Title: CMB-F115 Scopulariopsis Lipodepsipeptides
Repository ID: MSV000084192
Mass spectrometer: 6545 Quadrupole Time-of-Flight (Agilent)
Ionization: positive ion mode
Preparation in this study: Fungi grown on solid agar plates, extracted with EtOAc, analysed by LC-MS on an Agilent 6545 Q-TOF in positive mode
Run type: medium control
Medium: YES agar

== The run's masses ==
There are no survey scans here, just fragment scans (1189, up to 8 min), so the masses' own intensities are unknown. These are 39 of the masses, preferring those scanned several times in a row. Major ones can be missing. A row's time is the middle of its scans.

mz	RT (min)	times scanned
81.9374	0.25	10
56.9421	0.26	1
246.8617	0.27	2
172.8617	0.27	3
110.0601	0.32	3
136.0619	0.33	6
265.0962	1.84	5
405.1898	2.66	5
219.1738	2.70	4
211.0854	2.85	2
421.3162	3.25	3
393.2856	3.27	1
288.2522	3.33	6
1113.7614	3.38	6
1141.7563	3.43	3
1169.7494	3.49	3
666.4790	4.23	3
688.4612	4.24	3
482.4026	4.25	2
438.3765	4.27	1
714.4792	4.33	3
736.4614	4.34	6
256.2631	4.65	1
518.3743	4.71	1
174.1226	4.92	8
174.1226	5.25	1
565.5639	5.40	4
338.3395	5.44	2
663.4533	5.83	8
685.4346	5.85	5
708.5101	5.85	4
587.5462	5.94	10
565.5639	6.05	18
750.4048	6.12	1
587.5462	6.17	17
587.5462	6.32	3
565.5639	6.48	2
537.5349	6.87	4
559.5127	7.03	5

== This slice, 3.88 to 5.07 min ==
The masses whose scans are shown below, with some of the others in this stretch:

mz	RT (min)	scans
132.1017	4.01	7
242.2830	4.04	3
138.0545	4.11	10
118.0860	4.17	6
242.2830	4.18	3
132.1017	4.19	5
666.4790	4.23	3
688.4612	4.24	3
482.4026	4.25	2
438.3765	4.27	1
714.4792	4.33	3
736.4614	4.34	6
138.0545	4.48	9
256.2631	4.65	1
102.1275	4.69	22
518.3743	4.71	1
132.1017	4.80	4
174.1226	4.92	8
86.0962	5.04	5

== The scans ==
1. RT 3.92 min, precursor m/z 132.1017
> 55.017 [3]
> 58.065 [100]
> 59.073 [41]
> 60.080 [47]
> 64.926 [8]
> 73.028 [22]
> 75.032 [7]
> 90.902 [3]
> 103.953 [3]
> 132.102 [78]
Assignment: Likely Beta-alanine betaine, C[N+](C)(C)CCC(=O)[O-] or a close isomer (C6H13NO2, [M+H]+).
Fragment ions:
- 58.065 = C3H8N+ dimethyliminium
- 60.080 = C3H10N+ protonated trimethylamine
- 73.028 = C3H5O2+ loss of C3H9N
- 132.102 = C6H14NO2+ (precursor)

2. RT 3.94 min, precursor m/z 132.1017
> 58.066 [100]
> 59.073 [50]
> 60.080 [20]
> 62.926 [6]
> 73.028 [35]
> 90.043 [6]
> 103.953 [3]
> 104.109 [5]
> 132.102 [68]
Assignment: Likely Beta-alanine betaine, C[N+](C)(C)CCC(=O)[O-] or a close isomer (C6H13NO2, [M+H]+).
Fragment ions:
- 58.066 = C3H8N+ dimethyliminium
- 60.080 = C3H10N+ protonated trimethylamine
- 73.028 = C3H5O2+ loss of C3H9N
- 132.102 = C6H14NO2+ (precursor)

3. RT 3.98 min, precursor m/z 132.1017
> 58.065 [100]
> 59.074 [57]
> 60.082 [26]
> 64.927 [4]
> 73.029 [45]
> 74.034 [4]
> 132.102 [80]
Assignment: Likely Beta-alanine betaine, C[N+](C)(C)CCC(=O)[O-] or a close isomer (C6H13NO2, [M+H]+). Class: Organonitrogen compounds.
Fragment ions:
- 58.065 = C3H8N+ dimethyliminium
- 60.082 = C3H10N+ protonated trimethylamine
- 73.029 = C3H5O2+ loss of C3H9N
- 132.102 = C6H14NO2+ (precursor)

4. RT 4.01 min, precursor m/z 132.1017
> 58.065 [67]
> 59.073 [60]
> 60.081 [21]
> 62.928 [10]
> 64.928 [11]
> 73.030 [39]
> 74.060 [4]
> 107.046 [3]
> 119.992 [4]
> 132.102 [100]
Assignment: Likely Beta-alanine betaine, C[N+](C)(C)CCC(=O)[O-] or a close isomer (C6H13NO2, [M+H]+). Class: Organonitrogen compounds.
Fragment ions:
- 58.065 = C3H8N+ dimethyliminium
- 60.081 = C3H10N+ protonated trimethylamine
- 73.030 = C3H5O2+ loss of C3H9N
- 74.060 = C3H8NO+ loss of C3H6O
- 132.102 = C6H14NO2+ (precursor)

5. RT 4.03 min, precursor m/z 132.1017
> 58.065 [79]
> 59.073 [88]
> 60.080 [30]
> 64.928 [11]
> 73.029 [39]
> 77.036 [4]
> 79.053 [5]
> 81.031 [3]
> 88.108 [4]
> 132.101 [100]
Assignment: Likely Beta-alanine betaine, C[N+](C)(C)CCC(=O)[O-] or a close isomer (C6H13NO2, [M+H]+).
Fragment ions:
- 58.065 = C3H8N+ dimethyliminium
- 60.080 = C3H10N+ protonated trimethylamine
- 73.029 = C3H5O2+ loss of C3H9N
- 79.053 = C6H7+ loss of 2 H2O + NH3
- 132.101 = C6H14NO2+ (precursor)

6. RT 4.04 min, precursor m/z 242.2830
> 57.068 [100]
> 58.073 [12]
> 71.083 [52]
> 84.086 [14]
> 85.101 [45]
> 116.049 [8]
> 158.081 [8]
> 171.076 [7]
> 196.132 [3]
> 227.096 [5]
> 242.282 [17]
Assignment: The ion is C16H36N+. This scan alone may not settle the call.
Fragment ions:
- 57.068 = C4H9+ loss of C12H27N
- 85.101 = C6H13+ loss of C10H23N
- 242.282 = C16H36N+ (precursor)

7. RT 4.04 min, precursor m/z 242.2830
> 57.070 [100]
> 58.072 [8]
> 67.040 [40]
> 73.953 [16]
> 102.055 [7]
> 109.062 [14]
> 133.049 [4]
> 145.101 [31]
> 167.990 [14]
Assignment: The ion is C16H36N+. Much of the strong signal is not assigned to this ion.

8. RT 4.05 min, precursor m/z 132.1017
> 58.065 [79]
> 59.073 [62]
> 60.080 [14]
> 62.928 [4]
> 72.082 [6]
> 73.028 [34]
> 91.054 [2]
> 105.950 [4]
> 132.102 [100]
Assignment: Likely Beta-alanine betaine, C[N+](C)(C)CCC(=O)[O-] or a close isomer (C6H13NO2, [M+H]+).
Fragment ions:
- 58.065 = C3H8N+ dimethyliminium
- 60.080 = C3H10N+ protonated trimethylamine
- 72.082 = C4H10N+ loss of C2H4O2
- 73.028 = C3H5O2+ loss of C3H9N
- 132.102 = C6H14NO2+ (precursor)

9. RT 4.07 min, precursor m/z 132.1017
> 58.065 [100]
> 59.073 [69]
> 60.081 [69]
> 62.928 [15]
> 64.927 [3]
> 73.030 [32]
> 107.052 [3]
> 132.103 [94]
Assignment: Likely Beta-alanine betaine, C[N+](C)(C)CCC(=O)[O-] or a close isomer (C6H13NO2, [M+H]+).
Fragment ions:
- 58.065 = C3H8N+ dimethyliminium
- 60.081 = C3H10N+ protonated trimethylamine
- 132.103 = C6H14NO2+ (precursor)

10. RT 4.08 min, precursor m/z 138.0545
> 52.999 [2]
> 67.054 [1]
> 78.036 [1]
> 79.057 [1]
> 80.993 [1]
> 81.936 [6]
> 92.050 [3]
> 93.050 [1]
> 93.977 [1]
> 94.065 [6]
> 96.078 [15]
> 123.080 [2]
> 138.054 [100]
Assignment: The ion is C7H8NO2+. This scan alone may not settle the call.

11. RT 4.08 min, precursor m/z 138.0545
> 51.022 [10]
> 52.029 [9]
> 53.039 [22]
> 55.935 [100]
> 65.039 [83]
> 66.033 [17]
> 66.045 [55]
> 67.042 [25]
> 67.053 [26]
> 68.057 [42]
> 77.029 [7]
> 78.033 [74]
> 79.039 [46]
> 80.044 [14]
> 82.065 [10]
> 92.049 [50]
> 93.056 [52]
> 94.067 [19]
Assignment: The ion is C7H8NO2+.
Fragment ions:
- 51.022 = C4H3+ loss of C3H5NO2
- 53.039 = C4H5+ loss of C3H3NO2
- 65.039 = C5H5+ loss of C2H3NO2
- 66.033 = C4H4N+ loss of C3H4O2
- 67.053 = C5H7+ loss of C2HNO2
- 78.033 = C5H4N+ loss of C2H4O2
- 82.065 = C5H8N+ loss of C2O2
- 92.049 = C6H6N+ loss of CH2O2

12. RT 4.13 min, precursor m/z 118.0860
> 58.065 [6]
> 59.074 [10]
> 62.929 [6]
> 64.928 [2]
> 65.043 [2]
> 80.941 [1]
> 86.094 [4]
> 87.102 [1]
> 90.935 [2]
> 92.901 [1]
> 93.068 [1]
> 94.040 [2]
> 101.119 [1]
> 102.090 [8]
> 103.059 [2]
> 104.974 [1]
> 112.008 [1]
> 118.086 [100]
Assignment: The ion is C5H12NO2+.

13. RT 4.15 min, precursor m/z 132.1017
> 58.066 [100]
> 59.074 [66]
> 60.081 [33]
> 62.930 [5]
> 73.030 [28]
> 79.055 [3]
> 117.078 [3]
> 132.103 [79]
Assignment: Likely Beta-alanine betaine, C[N+](C)(C)CCC(=O)[O-] or a close isomer (C6H13NO2, [M+H]+). Class: Organonitrogen compounds.
Fragment ions:
- 58.066 = C3H8N+ dimethyliminium
- 60.081 = C3H10N+ protonated trimethylamine
- 132.103 = C6H14NO2+ (precursor)

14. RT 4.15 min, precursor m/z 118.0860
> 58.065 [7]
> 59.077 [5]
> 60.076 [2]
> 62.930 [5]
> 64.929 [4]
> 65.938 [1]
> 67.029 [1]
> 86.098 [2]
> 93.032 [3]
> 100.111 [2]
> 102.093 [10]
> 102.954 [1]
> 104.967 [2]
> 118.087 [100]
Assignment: The ion is C5H12NO2+.

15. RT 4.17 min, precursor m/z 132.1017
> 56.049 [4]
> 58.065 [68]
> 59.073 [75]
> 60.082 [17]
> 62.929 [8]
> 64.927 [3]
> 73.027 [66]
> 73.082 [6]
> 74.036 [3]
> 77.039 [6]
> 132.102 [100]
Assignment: Likely Beta-alanine betaine, C[N+](C)(C)CCC(=O)[O-] or a close isomer (C6H13NO2, [M+H]+). Class: Organonitrogen compounds.
Fragment ions:
- 56.049 = C3H6N+ loss of C3H8O2
- 58.065 = C3H8N+ dimethyliminium
- 60.082 = C3H10N+ protonated trimethylamine
- 73.027 = C3H5O2+ loss of C3H9N
- 132.102 = C6H14NO2+ (precursor)

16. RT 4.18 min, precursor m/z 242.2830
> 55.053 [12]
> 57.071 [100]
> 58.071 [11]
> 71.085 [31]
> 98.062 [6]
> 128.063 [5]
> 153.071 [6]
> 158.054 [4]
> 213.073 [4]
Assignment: The ion is C16H36N+.
Fragment ions:
- 55.053 = C4H7+
- 57.071 = C4H9+ loss of C12H27N
- 71.085 = C5H11+ loss of C11H25N

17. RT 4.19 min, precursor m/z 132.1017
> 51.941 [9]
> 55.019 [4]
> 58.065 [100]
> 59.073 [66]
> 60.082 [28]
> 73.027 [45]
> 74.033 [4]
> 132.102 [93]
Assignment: Likely Beta-alanine betaine, C[N+](C)(C)CCC(=O)[O-] or a close isomer (C6H13NO2, [M+H]+). Class: Organonitrogen compounds.
Fragment ions:
- 58.065 = C3H8N+ dimethyliminium
- 60.082 = C3H10N+ protonated trimethylamine
- 73.027 = C3H5O2+ loss of C3H9N
- 132.102 = C6H14NO2+ (precursor)

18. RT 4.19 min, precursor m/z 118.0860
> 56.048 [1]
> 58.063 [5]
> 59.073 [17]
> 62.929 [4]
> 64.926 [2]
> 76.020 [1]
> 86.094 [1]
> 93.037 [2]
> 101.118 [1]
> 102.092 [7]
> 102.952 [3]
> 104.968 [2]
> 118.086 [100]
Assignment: The ion is C5H12NO2+.

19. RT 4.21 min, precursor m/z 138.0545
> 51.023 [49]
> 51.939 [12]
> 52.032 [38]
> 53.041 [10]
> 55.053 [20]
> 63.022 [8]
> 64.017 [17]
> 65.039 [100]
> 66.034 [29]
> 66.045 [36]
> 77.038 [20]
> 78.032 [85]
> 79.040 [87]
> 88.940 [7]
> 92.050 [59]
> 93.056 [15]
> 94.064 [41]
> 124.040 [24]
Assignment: The ion is C7H8NO2+. Class: Pyridines and derivatives.
Fragment ions:
- 51.023 = C4H3+ loss of C3H5NO2
- 63.022 = C5H3+ loss of C2H5NO2
- 64.017 = C4H2N+ loss of C3H6O2
- 65.039 = C5H5+ loss of C2H3NO2
- 66.034 = C4H4N+ loss of C3H4O2
- 77.038 = C6H5+ loss of CH3NO2
- 78.032 = C5H4N+ loss of C2H4O2
- 92.050 = C6H6N+ loss of CH2O2
- 94.064 = C6H8N+ loss of CO2
- 124.040 = C6H6NO2+ loss of CH2

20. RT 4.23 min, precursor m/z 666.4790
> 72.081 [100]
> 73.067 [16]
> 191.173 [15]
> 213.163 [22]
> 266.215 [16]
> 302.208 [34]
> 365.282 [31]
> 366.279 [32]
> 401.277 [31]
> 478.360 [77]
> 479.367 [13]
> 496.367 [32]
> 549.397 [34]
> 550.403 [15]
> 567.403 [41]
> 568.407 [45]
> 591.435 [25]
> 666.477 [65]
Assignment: Best ion formula, uncertain: C35H64N5O7+.
Fragment ions:
- 72.081 = C4H10N+
- 213.163 = C16H21+
- 366.279 = C25H36NO+
- 479.367 = C24H51N2O7+ loss of C11H13N3
- 549.397 = C30H53N4O5+ loss of C5H11NO2
- 550.403 = C34H52N3O3+
- 567.403 = C31H55N2O7+ loss of C4H9N3
- 591.435 = C34H59N2O6+ loss of CH5N3O
- 666.477 = C35H64N5O7+ (precursor)
Possible structures for C35H63N5O7 [M+H]+ (probability):
- 0.19 Scopularide D, CCCCCCC(C)CC(C)C1CC(=O)NCC(=O)NC(C(C)C)C(=O)NC(CC(C)C)C(=O)NC(C)C(=O)NC(C(C)C)C(=O)O1
- 0.81 none of these

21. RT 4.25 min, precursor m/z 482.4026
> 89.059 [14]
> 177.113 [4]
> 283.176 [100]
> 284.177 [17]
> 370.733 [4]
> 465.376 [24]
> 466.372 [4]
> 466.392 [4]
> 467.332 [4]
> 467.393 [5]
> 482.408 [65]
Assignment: Ion C25H56NO7+, likely [M+NH4]+ of C25H52O7; structure open.
Fragment ions:
- 283.176 = C12H27O7+ loss of C13H29N
- 465.376 = C25H53O7+ loss of NH3
- 466.372 = C24H52NO7+ loss of CH4
- 482.408 = C25H56NO7+ (precursor)

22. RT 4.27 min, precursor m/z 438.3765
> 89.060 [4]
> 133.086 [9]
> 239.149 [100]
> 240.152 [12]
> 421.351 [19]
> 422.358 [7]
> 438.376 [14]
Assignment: Ion C23H52NO6+, likely [M+NH4]+ of C23H48O6; structure open.
Fragment ions:
- 239.149 = C10H23O6+ loss of C13H29N
- 421.351 = C23H49O6+ loss of NH3
- 438.376 = C23H52NO6+ (precursor)
Possible structures for C23H48O6 [M+NH4]+ (probability):
- 0.16 2-[2-[2-[2-(2-tridecoxyethoxy)ethoxy]ethoxy]ethoxy]ethanol, CCCCCCCCCCCCCOCCOCCOCCOCCOCCO
- 0.12 CCCCCCCCCCCC(C)OCCOCCOCCOCCOCCO (in silico)
- 0.72 none of these

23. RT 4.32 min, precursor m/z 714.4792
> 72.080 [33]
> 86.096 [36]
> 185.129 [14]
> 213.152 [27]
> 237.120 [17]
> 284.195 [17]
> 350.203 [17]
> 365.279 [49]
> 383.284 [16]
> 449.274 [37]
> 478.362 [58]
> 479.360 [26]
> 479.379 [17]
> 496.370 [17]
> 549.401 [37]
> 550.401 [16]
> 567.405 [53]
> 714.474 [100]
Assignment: Ion C39H64N5O7+, likely [M+H]+ of C39H63N5O7; structure open.
Fragment ions:
- 72.080 = C4H10N+
- 86.096 = C5H12N+
- 185.129 = C9H17N2O2+
- 237.120 = C7H17N4O5+
- 350.203 = C13H28N5O6+
- 365.279 = C21H37N2O3+
- 383.284 = C16H39N4O6+
- 449.274 = C23H37N4O5+
- 714.474 = C39H64N5O7+ (precursor)
Possible structures for C39H63N5O7 [M+H]+ (probability):
- 0.44 Scopularide C, CCCCCCC(C)CC(C)C1CC(=O)NCC(=O)NC(C(C)C)C(=O)NC(CC(C)C)C(=O)NC(C)C(=O)NC(Cc2ccccc2)C(=O)O1
- 0.08 CCCCCCCCCC(C)C1CC(=O)NCC(=O)NC(C(C)C)C(=O)NC(CC(C)C)C(=O)NC(C)C(=O)NC(Cc2ccccc2)C(=O)O1 (in silico)
- 0.48 none of these

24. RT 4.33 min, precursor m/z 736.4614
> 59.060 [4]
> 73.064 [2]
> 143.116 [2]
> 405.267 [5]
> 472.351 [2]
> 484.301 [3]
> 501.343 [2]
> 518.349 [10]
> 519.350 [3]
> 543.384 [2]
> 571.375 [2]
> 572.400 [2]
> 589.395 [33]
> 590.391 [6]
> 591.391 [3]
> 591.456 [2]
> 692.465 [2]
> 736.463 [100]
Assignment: Comes out with scan 23, and together they fit one molecule, C39H63N5O7, as [M+H]+ there and [M+Na]+ here. So this ion is probably C39H63N5NaO7+.
Fragment ions:
- 59.060 = C2H7N2+
- 73.064 = C4H9O+
- 736.463 = C39H63N5NaO7+ (precursor)
Possible structures for C39H63N5O7 [M+Na]+ (probability):
- 0.21 Scopularide C, CCCCCCC(C)CC(C)C1CC(=O)NCC(=O)NC(C(C)C)C(=O)NC(CC(C)C)C(=O)NC(C)C(=O)NC(Cc2ccccc2)C(=O)O1
- 0.79 none of these

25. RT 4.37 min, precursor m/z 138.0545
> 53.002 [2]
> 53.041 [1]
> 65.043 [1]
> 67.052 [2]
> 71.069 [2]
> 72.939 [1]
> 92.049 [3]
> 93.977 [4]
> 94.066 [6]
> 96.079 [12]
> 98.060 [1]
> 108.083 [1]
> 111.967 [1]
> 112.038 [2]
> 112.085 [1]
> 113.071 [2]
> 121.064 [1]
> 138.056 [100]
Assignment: Best ion formula, uncertain: C7H8NO2+.

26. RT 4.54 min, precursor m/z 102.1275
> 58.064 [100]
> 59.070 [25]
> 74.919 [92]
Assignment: Ion C6H16N+, likely [M+H]+ of C6H15N; structure open. Much of the strong signal is not assigned to this ion.

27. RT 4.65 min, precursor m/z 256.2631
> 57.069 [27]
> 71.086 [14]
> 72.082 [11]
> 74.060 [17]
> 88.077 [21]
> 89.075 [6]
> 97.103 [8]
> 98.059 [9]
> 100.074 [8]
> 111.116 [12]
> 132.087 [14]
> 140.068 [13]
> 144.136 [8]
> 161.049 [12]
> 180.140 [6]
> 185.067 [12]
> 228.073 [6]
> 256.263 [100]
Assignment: Ion C16H34NO+, likely [M+H]+ of C16H33NO; structure open.

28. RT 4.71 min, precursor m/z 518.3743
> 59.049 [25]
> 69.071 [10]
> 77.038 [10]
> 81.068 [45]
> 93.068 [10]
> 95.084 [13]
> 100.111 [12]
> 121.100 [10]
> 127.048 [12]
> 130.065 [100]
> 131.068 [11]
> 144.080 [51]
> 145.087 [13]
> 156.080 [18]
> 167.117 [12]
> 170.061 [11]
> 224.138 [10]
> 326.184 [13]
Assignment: Level 4: C33H47N3O2 | [M+H]+.
Fragment ions:
- 59.049 = C3H7O+
- 69.071 = C5H9+
- 77.038 = C6H5+
- 81.068 = C6H9+
- 95.084 = C7H11+
- 100.111 = C6H14N+
- 121.100 = C9H13+
- 130.065 = C9H8N+
- 144.080 = C10H10N+
- 156.080 = C11H10N+
- 167.117 = C9H15N2O+
- 170.061 = C11H8NO+
- 224.138 = C11H18N3O2+
- 326.184 = C19H24N3O2+ loss of C14H24

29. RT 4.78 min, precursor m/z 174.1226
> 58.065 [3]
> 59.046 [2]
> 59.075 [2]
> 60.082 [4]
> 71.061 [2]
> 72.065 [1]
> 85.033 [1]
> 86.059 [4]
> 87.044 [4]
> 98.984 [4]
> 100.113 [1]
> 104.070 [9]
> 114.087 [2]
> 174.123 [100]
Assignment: Best ion formula, uncertain: C7H16N3O2+. This scan alone may not settle the call.
Fragment ions:
- 58.065 = C3H8N+ loss of C4H8N2O2
- 71.061 = C3H7N2+ loss of C4H9NO2
- 86.059 = C4H8NO+ loss of C3H8N2O
- 87.044 = C4H7O2+ loss of C3H9N3
- 100.113 = C6H14N+ loss of CH2N2O2
- 104.070 = C4H10NO2+ loss of C3H6N2
- 174.123 = C7H16N3O2+ (precursor)

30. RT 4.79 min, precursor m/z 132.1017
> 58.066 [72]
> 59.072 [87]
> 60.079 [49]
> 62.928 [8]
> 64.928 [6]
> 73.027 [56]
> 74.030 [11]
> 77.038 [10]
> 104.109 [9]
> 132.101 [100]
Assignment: Likely Beta-alanine betaine, C[N+](C)(C)CCC(=O)[O-] or a close isomer (C6H13NO2, [M+H]+).
Fragment ions:
- 58.066 = C3H8N+ dimethyliminium
- 60.079 = C3H10N+ protonated trimethylamine
- 73.027 = C3H5O2+ loss of C3H9N
- 132.101 = C6H14NO2+ (precursor)

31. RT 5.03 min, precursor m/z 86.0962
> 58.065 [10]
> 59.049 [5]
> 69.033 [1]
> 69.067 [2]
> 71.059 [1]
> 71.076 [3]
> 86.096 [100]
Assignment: Ion C5H12N+, likely [M+H]+ of C5H11N; structure open. This scan alone may not settle the call.
Fragment ions:
- 58.065 = C3H8N+ loss of C2H4
- 86.096 = C5H12N+ (precursor)
Possible structures for C5H11N [M+H]+ (probability):
- 0.11 2-ethyl-2-methylaziridine, CCC1(C)CN1
- 0.06 2-ethyl-3-methylaziridine, CCC1NC1C
- 0.05 N,N-dimethylcyclopropanamine, CN(C)C1CC1
- 0.78 none of these

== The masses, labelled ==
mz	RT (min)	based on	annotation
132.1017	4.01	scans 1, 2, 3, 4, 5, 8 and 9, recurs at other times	likely Beta-alanine betaine or an isomer, C6H13NO2 [M+H]+ (perhaps background, or a peak's tail)
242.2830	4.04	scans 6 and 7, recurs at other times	probably C16H36N+ (perhaps background, or a peak's tail)
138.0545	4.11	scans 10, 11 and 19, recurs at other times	probably C7H8NO2+ (perhaps background, or a peak's tail)
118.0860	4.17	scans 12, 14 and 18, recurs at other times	probably C5H12NO2+ (perhaps background, or a peak's tail)
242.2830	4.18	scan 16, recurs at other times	C16H36N+ (perhaps background, or a peak's tail)
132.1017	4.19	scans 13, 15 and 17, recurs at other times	likely Beta-alanine betaine or an isomer, C6H13NO2 [M+H]+ (perhaps background, or a peak's tail)
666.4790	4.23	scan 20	tentatively C35H64N5O7+
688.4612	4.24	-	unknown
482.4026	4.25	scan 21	probably C25H52O7 [M+NH4]+
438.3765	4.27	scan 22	probably C23H48O6 [M+NH4]+
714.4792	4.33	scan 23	probably C39H63N5O7 [M+H]+
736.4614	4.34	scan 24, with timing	probably [M+Na]+ of the molecule that gives 714.4792 (C39H63N5O7)
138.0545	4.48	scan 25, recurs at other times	tentatively C7H8NO2+ (perhaps background, or a peak's tail)
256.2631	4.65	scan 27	probably C16H33NO [M+H]+
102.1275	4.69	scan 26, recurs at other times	probably C6H15N [M+H]+ (the spectrum may be mixed) (perhaps background, or a peak's tail)
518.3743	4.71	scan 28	probably C33H47N3O2 [M+H]+
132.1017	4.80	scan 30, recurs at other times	likely Beta-alanine betaine or an isomer, C6H13NO2 [M+H]+ (perhaps background, or a peak's tail)
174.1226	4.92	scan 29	tentatively C7H16N3O2+
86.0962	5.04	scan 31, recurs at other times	probably C5H11N [M+H]+ (perhaps background, or a peak's tail)

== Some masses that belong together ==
- At 4.33 min, 2 masses probably come from one molecule, C39H63N5O7: 714.4792 [M+H]+ and 736.4614 [M+Na]+.